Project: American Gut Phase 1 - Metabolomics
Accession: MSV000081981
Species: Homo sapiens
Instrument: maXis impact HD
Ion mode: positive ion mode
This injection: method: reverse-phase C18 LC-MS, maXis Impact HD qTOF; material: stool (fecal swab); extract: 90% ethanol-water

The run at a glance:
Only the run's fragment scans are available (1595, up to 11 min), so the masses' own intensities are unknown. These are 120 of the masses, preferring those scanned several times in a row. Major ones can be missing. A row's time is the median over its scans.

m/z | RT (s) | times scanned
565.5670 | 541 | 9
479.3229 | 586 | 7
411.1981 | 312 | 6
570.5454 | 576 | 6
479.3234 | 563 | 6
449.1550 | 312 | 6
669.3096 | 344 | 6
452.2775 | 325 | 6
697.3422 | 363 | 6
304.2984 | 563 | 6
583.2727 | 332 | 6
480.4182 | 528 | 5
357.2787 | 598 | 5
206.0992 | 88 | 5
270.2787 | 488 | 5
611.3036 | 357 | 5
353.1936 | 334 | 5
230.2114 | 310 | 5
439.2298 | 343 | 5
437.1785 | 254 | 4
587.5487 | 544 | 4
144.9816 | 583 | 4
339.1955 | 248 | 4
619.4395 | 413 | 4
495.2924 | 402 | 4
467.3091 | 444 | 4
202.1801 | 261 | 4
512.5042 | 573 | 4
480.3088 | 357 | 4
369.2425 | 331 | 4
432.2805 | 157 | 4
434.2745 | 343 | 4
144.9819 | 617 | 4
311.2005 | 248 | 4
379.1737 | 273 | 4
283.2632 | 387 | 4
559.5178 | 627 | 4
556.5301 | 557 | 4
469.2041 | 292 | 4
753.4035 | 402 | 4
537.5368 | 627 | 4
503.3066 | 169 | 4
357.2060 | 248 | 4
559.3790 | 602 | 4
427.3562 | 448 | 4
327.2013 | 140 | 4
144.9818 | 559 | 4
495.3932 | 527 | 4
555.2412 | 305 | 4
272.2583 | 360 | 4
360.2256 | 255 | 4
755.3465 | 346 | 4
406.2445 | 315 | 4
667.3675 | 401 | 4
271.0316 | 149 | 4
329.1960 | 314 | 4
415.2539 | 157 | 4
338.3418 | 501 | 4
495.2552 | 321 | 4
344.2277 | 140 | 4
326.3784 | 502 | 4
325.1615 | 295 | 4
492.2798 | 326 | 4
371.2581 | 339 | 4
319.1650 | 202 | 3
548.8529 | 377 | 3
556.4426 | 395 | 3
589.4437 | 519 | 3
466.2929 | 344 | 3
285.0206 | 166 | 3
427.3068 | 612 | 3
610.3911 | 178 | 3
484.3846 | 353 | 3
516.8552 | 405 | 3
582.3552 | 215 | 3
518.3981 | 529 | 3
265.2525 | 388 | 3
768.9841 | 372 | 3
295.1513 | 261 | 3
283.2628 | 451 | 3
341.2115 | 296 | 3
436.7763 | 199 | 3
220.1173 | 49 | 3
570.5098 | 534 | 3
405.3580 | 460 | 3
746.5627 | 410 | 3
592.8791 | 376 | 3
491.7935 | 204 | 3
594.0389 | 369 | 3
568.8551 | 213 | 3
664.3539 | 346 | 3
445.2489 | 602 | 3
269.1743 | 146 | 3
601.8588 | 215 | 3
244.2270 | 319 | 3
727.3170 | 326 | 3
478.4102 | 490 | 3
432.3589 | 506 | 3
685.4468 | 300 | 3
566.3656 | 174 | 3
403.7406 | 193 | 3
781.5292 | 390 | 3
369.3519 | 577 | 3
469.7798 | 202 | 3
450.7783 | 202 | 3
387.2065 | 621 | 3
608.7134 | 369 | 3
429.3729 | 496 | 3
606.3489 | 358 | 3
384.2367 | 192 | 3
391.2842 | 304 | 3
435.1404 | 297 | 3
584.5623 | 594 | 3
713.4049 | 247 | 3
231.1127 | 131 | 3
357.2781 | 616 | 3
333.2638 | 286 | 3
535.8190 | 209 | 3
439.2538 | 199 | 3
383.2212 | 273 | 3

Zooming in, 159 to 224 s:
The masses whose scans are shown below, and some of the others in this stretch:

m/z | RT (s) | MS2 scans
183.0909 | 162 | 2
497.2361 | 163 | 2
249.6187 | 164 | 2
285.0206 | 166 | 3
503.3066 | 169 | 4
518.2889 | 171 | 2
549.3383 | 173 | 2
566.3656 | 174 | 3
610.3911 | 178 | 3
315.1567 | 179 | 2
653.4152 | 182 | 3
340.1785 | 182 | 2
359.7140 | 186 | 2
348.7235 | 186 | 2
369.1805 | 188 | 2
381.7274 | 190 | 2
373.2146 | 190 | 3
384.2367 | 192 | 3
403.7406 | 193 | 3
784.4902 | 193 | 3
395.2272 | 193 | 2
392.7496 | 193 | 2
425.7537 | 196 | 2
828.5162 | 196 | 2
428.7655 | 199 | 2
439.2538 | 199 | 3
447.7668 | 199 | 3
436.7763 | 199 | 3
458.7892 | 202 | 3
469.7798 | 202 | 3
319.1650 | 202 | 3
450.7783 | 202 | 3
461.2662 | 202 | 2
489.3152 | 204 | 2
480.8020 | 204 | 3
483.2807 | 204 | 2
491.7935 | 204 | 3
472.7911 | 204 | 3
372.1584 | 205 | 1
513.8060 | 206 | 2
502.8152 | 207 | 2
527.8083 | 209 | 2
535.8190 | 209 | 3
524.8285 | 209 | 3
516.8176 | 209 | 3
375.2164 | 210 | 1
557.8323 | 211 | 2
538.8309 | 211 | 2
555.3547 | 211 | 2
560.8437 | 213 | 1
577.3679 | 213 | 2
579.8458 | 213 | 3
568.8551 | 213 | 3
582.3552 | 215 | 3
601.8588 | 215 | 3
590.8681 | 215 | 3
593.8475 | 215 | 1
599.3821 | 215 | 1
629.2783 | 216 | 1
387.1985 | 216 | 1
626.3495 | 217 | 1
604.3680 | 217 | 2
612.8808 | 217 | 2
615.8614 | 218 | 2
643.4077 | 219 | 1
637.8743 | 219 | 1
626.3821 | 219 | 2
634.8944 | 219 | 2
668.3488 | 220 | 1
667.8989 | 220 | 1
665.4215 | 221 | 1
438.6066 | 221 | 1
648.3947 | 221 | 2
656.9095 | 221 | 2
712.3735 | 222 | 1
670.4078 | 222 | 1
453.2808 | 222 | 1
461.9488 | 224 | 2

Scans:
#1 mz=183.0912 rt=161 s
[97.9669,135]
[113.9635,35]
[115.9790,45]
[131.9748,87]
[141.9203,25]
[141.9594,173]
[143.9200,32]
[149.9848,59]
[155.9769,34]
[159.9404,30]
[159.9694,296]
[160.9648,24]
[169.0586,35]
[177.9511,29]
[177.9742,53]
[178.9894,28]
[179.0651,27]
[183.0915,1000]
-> Reads as inorganic or metal-containing ion. Estimated probability 0.80.

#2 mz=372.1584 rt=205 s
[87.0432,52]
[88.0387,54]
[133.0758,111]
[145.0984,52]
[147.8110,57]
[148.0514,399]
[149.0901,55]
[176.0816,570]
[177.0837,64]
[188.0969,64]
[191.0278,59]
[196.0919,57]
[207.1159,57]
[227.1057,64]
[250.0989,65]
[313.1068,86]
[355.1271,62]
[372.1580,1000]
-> [M+H]+ of C19H22ClN5O; best candidate, uncertain: Trazodone, O=c1n(CCCN2CCN(c3cccc(Cl)c3)CC2)nc2ccccn12. Estimated probability 0.61. Class: Diazinanes.
Assigned peaks: 372.1580: precursor; 313.1068: C16H16ClN5+•; 250.0989: C14H17ClNO+ (C5H6N4 lost); 227.1057: C10H16ClN4+ (C9H7NO lost); 207.1159: C16H15+ (C3H8ClN5O lost); 176.0816: C9H10N3O+ (C10H13ClN2 lost); 148.0514: C6H11ClNO+; 133.0758: C8H9N2+
Chance of each structure for C19H22ClN5O [M+H]+: Trazodone, O=c1n(CCCN2CCN(c3cccc(Cl)c3)CC2)nc2ccccn12: 0.61; O=c1n(CCCN2CCN(c3ccc(Cl)cc3)CC2)nc2ccccn12: 0.08; not listed: 0.31

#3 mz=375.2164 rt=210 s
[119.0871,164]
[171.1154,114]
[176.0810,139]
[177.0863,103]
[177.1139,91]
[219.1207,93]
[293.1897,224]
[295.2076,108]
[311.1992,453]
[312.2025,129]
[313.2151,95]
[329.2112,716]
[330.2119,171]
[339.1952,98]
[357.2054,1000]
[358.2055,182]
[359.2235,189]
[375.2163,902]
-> Composition C22H31O5+; not identified further. Estimated probability 1.00.
Assigned peaks: 375.2163: precursor; 357.2054: C22H29O4+ (H2O lost); 339.1952: C22H27O3+ (2 H2O lost); 329.2112: C21H29O3+ (CH2O2 lost); 313.2151: C21H29O2+ (CH2O3 lost); 311.1992: C21H27O2+ (CH2O2 + H2O lost); 293.1897: C21H25O+; 219.1207: C10H19O5+ (C12H12 lost); 171.1154: C13H15+

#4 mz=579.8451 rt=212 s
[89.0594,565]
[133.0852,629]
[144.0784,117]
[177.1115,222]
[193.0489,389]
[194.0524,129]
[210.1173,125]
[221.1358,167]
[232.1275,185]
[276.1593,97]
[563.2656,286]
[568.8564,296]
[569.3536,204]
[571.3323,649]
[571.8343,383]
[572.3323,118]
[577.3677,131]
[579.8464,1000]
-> Low-mass fragments fit 89.0594 C4H9O2+. Commonly read as 89.0594 (polyethylene glycol unit), though other structures fit.

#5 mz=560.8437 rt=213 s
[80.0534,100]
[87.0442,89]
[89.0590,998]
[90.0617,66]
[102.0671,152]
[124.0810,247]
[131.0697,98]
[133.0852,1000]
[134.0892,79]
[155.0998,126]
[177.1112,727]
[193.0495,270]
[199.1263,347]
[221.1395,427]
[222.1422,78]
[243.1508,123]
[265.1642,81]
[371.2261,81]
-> Low-mass fragments fit 89.0590 C4H9O2+, 87.0442 C4H7O2+. Commonly read as 89.0590 (polyethylene glycol unit), though other structures fit.

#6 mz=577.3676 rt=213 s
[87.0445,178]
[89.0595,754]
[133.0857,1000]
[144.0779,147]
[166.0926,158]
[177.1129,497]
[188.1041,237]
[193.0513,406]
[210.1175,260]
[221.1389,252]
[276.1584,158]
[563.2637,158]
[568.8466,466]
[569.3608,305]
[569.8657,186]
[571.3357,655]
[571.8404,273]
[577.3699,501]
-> Low-mass fragments fit 133.0857 C6H13O3+, 89.0595 C4H9O2+, 87.0445 C4H7O2+. Commonly read as 133.0857 (polyethylene glycol unit), 89.0595 (polyethylene glycol unit), though other structures fit.

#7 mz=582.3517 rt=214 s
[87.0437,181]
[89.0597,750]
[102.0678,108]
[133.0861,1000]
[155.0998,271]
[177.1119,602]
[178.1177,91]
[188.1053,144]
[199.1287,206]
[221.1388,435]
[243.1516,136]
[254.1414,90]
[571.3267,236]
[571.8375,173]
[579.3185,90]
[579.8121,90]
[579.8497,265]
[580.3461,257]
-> Low-mass fragments fit 133.0861 C6H13O3+, 89.0597 C4H9O2+, 87.0437 C4H7O2+. Commonly read as 133.0861 (polyethylene glycol unit), 89.0597 (polyethylene glycol unit), though other structures fit.

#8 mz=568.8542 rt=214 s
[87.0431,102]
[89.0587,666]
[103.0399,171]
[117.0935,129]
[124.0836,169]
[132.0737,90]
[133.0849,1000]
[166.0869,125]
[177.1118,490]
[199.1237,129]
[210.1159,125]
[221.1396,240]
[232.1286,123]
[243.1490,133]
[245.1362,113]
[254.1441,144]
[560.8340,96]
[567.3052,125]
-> Low-mass fragments fit 89.0587 C4H9O2+, 87.0431 C4H7O2+. Commonly read as 89.0587 (polyethylene glycol unit), though other structures fit.

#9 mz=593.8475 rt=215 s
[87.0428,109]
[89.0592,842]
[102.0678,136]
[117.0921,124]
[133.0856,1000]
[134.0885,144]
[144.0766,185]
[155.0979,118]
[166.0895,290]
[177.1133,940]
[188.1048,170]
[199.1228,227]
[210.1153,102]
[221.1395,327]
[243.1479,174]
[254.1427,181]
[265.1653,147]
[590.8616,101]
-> Low-mass fragments fit 89.0592 C4H9O2+, 87.0428 C4H7O2+. Commonly read as 89.0592 (polyethylene glycol unit), though other structures fit.

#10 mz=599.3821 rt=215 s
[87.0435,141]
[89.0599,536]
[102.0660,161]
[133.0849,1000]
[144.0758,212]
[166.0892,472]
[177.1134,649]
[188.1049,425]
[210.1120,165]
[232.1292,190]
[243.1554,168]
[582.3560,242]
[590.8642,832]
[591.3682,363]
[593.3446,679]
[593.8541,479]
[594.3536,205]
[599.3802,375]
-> Mass differences fit NH3 to 582.3560. Low-mass fragments fit 144.0758 C5H10N3O2+, 89.0599 C4H9O2+, 87.0435 C4H7O2+. Commonly read as 89.0599 (polyethylene glycol unit), though other structures fit.

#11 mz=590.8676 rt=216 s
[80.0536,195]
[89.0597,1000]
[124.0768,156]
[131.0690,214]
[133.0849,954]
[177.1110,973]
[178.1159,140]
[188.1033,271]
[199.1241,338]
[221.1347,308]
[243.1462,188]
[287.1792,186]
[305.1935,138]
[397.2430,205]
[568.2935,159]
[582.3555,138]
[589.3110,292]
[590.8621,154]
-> Low-mass fragments fit 89.0597 C4H9O2+. Commonly read as 89.0597 (polyethylene glycol unit), though other structures fit.

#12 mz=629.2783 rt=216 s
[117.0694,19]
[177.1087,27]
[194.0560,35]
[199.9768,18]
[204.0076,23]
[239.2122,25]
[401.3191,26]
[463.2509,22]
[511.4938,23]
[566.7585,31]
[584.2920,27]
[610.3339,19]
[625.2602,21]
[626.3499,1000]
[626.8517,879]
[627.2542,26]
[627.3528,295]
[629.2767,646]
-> Composition C28H46NaO14+; not identified further. This ion alone may not settle the call. Much of the strong signal is not assigned to this ion.

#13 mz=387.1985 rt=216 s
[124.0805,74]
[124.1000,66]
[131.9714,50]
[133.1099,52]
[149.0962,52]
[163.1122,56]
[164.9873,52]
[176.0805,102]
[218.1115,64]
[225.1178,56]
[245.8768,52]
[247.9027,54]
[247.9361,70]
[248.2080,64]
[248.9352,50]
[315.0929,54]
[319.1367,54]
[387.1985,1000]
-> Tentative composition C17H32NaO8+. This ion alone may not settle the call.

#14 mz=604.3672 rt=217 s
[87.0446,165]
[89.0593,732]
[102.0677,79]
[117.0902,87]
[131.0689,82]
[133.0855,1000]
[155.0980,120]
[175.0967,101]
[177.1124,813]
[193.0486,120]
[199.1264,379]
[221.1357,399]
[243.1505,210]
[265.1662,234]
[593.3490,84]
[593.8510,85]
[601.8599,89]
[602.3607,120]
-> Tentative composition C30H54NO11+. This scan alone may not settle the call. Estimated probability 0.83.
Assigned peaks: 265.1662: C15H23NO3+•; 193.0486: C10H9O4+; 177.1124: C8H17O4+; 175.0967: C8H15O4+; 133.0855: C6H13O3+; 131.0689: C6H11O3+; 117.0902: C6H13O2+; 89.0593: C4H9O2+; 87.0446: C4H7O2+

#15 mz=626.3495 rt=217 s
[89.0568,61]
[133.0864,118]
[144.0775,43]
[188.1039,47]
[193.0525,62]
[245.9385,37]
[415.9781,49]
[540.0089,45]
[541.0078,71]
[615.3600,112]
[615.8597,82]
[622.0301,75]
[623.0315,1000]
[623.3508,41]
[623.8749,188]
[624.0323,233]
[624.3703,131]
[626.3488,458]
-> Tentative composition C30H53NNaO11+. This ion alone may not settle the call. Much of the strong signal is not assigned to this ion.

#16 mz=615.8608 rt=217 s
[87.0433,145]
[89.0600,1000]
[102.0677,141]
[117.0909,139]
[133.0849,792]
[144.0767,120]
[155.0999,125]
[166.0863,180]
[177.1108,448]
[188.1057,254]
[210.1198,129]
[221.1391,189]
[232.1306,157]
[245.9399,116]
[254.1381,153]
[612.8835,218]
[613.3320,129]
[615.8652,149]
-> Low-mass fragments fit 117.0909 C6H13O2+, 89.0600 C4H9O2+, 87.0433 C4H7O2+. Commonly read as 89.0600 (polyethylene glycol unit), though other structures fit.

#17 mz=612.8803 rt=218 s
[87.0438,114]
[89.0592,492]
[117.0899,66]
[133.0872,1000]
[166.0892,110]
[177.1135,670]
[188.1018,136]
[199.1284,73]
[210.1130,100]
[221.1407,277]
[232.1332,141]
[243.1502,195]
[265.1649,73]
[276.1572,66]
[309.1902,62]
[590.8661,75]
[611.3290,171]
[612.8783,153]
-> Low-mass fragments fit 89.0592 C4H9O2+, 87.0438 C4H7O2+. Commonly read as 89.0592 (polyethylene glycol unit), though other structures fit.

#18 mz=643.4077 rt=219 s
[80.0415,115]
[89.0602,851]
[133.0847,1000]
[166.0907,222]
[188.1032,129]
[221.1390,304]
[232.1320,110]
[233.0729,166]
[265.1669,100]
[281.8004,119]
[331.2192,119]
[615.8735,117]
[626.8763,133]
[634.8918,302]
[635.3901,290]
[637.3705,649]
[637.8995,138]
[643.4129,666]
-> Low-mass fragments fit 89.0602 C4H9O2+. Commonly read as 89.0602 (polyethylene glycol unit), though other structures fit.

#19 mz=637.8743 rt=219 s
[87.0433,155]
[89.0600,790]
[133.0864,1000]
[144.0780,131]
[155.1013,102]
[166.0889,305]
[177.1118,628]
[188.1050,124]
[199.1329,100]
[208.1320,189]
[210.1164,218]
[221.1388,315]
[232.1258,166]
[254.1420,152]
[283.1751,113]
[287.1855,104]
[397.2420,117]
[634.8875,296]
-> Low-mass fragments fit 133.0864 C6H13O3+, 89.0600 C4H9O2+, 87.0433 C4H7O2+. Commonly read as 133.0864 (polyethylene glycol unit), 89.0600 (polyethylene glycol unit), though other structures fit.

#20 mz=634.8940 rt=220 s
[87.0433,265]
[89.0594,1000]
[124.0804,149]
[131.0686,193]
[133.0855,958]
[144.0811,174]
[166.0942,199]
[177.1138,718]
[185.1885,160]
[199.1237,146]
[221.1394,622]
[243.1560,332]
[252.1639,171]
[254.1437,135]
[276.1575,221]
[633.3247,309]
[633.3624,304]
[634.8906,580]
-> Low-mass fragments fit 144.0811 C10H10N+, 89.0594 C4H9O2+, 87.0433 C4H7O2+. Commonly read as 89.0594 (polyethylene glycol unit), though other structures fit.

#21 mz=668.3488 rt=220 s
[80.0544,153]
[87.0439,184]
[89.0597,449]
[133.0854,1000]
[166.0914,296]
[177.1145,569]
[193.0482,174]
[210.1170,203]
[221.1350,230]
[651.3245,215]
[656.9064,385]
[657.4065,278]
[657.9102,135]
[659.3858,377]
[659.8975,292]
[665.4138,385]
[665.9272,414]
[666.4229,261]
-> Composition C30H54NO15+; not identified further. This scan alone may not settle the call.

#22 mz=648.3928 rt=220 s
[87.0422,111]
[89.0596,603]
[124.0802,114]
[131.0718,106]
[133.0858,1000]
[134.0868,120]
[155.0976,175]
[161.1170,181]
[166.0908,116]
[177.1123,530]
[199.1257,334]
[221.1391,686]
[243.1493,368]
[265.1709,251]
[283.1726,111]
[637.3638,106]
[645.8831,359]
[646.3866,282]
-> Tentative composition C32H58NO12+. This scan alone may not settle the call. Estimated probability 0.80.
Assigned peaks: 283.1726: C12H27O7+; 221.1391: C13H19NO2+•; 177.1123: C8H17O4+; 161.1170: C8H17O3+; 133.0858: C6H13O3+; 131.0718: C9H9N+•; 89.0596: C4H9O2+

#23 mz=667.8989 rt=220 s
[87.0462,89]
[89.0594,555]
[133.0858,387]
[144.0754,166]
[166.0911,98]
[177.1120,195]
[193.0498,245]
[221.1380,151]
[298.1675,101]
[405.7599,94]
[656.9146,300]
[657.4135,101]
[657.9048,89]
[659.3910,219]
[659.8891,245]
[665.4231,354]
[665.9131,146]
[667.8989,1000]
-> Low-mass fragments fit 144.0754 C5H10N3O2+, 133.0858 C6H13O3+, 89.0594 C4H9O2+. Commonly read as 133.0858 (polyethylene glycol unit), 89.0594 (polyethylene glycol unit), though other structures fit.

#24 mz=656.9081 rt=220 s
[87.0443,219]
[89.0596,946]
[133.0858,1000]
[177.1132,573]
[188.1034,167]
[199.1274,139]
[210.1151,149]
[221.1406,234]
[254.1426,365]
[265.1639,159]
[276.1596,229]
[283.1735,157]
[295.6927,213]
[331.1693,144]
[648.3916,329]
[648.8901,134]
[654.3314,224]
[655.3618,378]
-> Low-mass fragments fit 133.0858 C6H13O3+, 89.0596 C4H9O2+, 87.0443 C4H7O2+. Commonly read as 133.0858 (polyethylene glycol unit), 89.0596 (polyethylene glycol unit), though other structures fit.

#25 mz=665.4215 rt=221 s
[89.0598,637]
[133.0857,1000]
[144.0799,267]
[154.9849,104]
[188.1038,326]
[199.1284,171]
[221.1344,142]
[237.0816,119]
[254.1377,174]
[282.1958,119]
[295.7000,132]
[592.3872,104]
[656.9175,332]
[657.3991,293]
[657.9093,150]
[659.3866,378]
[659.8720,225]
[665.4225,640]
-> Tentative composition C32H66KO11+. This scan alone may not settle the call.

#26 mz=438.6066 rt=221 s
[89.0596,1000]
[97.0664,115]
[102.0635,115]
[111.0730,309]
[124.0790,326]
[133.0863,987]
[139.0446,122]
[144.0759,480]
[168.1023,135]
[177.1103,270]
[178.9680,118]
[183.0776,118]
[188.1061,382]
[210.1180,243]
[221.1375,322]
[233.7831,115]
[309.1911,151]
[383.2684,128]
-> Low-mass fragments fit 168.1023 C9H14NO2+, 144.0759 C5H10N3O2+, 133.0863 C6H13O3+, 89.0596 C4H9O2+. Commonly read as 133.0863 (polyethylene glycol unit), 89.0596 (polyethylene glycol unit), though other structures fit.

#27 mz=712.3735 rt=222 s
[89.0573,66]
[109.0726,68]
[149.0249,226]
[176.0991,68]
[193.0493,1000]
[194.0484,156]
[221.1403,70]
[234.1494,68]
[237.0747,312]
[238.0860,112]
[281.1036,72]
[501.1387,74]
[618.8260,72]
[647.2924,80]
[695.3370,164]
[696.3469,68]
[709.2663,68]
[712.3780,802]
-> Tentative composition C32H58NO16+. This scan alone may not settle the call. Estimated probability 0.76.
Assigned peaks: 712.3780: precursor; 238.0860: C15H12NO2+; 237.0747: C12H13O5+; 234.1494: C14H20NO2+; 193.0493: C10H9O4+

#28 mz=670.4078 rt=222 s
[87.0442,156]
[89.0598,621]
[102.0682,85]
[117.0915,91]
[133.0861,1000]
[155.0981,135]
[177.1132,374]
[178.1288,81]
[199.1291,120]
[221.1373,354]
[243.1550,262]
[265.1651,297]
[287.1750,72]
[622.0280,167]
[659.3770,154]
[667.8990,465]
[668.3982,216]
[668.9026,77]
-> Low-mass fragments fit 133.0861 C6H13O3+, 117.0915 C6H13O2+, 89.0598 C4H9O2+, 87.0442 C4H7O2+. Commonly read as 133.0861 (polyethylene glycol unit), 89.0598 (polyethylene glycol unit), though other structures fit.

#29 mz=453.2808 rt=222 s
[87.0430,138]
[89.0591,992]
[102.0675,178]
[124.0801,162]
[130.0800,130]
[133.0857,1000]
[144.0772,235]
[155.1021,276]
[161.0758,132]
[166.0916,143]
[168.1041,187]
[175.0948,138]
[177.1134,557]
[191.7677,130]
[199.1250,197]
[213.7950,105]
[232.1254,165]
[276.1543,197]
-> Low-mass fragments fit 133.0857 C6H13O3+, 89.0591 C4H9O2+, 87.0430 C4H7O2+. Commonly read as 133.0857 (polyethylene glycol unit), 89.0591 (polyethylene glycol unit), though other structures fit.

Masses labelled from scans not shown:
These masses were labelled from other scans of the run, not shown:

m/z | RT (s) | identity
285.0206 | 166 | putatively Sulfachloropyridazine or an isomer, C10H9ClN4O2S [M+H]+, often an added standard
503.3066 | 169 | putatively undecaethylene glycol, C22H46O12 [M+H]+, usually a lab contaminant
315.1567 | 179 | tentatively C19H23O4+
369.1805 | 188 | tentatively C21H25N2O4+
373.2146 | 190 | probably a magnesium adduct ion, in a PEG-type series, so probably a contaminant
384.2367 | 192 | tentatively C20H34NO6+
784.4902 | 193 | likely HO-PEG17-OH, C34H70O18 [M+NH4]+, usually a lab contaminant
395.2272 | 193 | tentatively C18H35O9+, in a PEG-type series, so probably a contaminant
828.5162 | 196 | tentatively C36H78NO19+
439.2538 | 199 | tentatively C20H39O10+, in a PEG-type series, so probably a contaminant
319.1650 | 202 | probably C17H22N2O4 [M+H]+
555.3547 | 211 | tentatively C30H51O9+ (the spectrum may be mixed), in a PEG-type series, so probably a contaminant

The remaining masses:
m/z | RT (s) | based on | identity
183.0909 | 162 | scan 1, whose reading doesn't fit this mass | unassigned
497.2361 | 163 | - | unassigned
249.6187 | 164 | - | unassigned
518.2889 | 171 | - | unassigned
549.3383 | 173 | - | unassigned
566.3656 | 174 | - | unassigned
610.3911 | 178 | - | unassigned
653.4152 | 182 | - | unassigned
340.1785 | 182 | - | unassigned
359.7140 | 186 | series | likely an ethoxylated polymer, in a series with steps of C2H4O
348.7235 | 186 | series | likely an ethoxylated polymer, in a series with steps of C2H4O
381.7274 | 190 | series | likely an ethoxylated polymer, in a series with steps of C2H4O
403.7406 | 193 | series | likely an ethoxylated polymer, in a series with steps of C2H4O
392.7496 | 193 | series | likely an ethoxylated polymer, in a series with steps of C2H4O
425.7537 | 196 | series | likely an ethoxylated polymer, in a series with steps of C2H4O
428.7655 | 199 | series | likely an ethoxylated polymer, in a series with steps of C2H4O
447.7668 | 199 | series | likely an ethoxylated polymer, in a series with steps of C2H4O
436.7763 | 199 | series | likely an ethoxylated polymer, in a series with steps of C2H4O
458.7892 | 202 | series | likely an ethoxylated polymer, in a series with steps of C2H4O
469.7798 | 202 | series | likely an ethoxylated polymer, in a series with steps of C2H4O
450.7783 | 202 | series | likely an ethoxylated polymer, in a series with steps of C2H4O
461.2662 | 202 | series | likely an ethoxylated polymer, in a series with steps of C2H4O
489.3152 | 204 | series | likely an ethoxylated polymer, in a series with steps of C2H4O
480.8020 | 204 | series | likely an ethoxylated polymer, in a series with steps of C2H4O
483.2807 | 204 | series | likely an ethoxylated polymer, in a series with steps of C2H4O
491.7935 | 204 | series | likely an ethoxylated polymer, in a series with steps of C2H4O
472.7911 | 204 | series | likely an ethoxylated polymer, in a series with steps of C2H4O
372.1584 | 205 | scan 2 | tentatively Trazodone, C19H22ClN5O [M+H]+
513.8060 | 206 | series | likely an ethoxylated polymer, in a series with steps of C2H4O
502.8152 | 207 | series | likely an ethoxylated polymer, in a series with steps of C2H4O
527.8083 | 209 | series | likely an ethoxylated polymer, in a series with steps of C2H4O
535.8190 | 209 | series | likely an ethoxylated polymer, in a series with steps of C2H4O
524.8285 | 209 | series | likely an ethoxylated polymer, in a series with steps of C2H4O
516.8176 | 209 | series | likely an ethoxylated polymer, in a series with steps of C2H4O
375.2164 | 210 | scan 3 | C22H31O5+
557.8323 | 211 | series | likely an ethoxylated polymer, in a series with steps of C2H4O
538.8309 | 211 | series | likely an ethoxylated polymer, in a series with steps of C2H4O
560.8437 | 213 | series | likely an ethoxylated polymer, in a series with steps of C2H4O
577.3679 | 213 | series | likely an ethoxylated polymer, in a series with steps of C2H4O
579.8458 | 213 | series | likely an ethoxylated polymer, in a series with steps of C2H4O
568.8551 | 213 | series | likely an ethoxylated polymer, in a series with steps of C2H4O
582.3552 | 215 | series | likely an ethoxylated polymer, in a series with steps of C2H4O
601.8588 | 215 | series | likely an ethoxylated polymer, in a series with steps of C2H4O
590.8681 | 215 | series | likely an ethoxylated polymer, in a series with steps of C2H4O
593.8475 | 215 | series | likely an ethoxylated polymer, in a series with steps of C2H4O
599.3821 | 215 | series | likely an ethoxylated polymer, in a series with steps of C2H4O
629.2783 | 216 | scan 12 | probably C28H46NaO14+ (the spectrum may be mixed)
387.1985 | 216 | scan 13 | tentatively C17H32NaO8+
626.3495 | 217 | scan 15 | tentatively C30H53NNaO11+ (the spectrum may be mixed)
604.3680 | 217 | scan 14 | tentatively C30H54NO11+, in a PEG-type series, so probably a contaminant
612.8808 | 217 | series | likely an ethoxylated polymer, in a series with steps of C2H4O
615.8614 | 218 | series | likely an ethoxylated polymer, in a series with steps of C2H4O
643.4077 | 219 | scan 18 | unassigned
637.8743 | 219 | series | likely an ethoxylated polymer, in a series with steps of C2H4O
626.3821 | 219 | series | likely an ethoxylated polymer, in a series with steps of C2H4O
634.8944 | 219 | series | likely an ethoxylated polymer, in a series with steps of C2H4O
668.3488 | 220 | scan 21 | probably C30H54NO15+
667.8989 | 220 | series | likely an ethoxylated polymer, in a series with steps of C2H4O
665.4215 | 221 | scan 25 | tentatively C32H66KO11+
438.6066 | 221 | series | likely an ethoxylated polymer, in a series with steps of C2H4O
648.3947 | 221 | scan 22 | tentatively C32H58NO12+, in a PEG-type series, so probably a contaminant
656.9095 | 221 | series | likely an ethoxylated polymer, in a series with steps of C2H4O
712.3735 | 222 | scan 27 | tentatively C32H58NO16+
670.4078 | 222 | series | likely an ethoxylated polymer, in a series with steps of C2H4O
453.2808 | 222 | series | likely an ethoxylated polymer, in a series with steps of C2H4O
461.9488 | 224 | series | likely an ethoxylated polymer, in a series with steps of C2H4O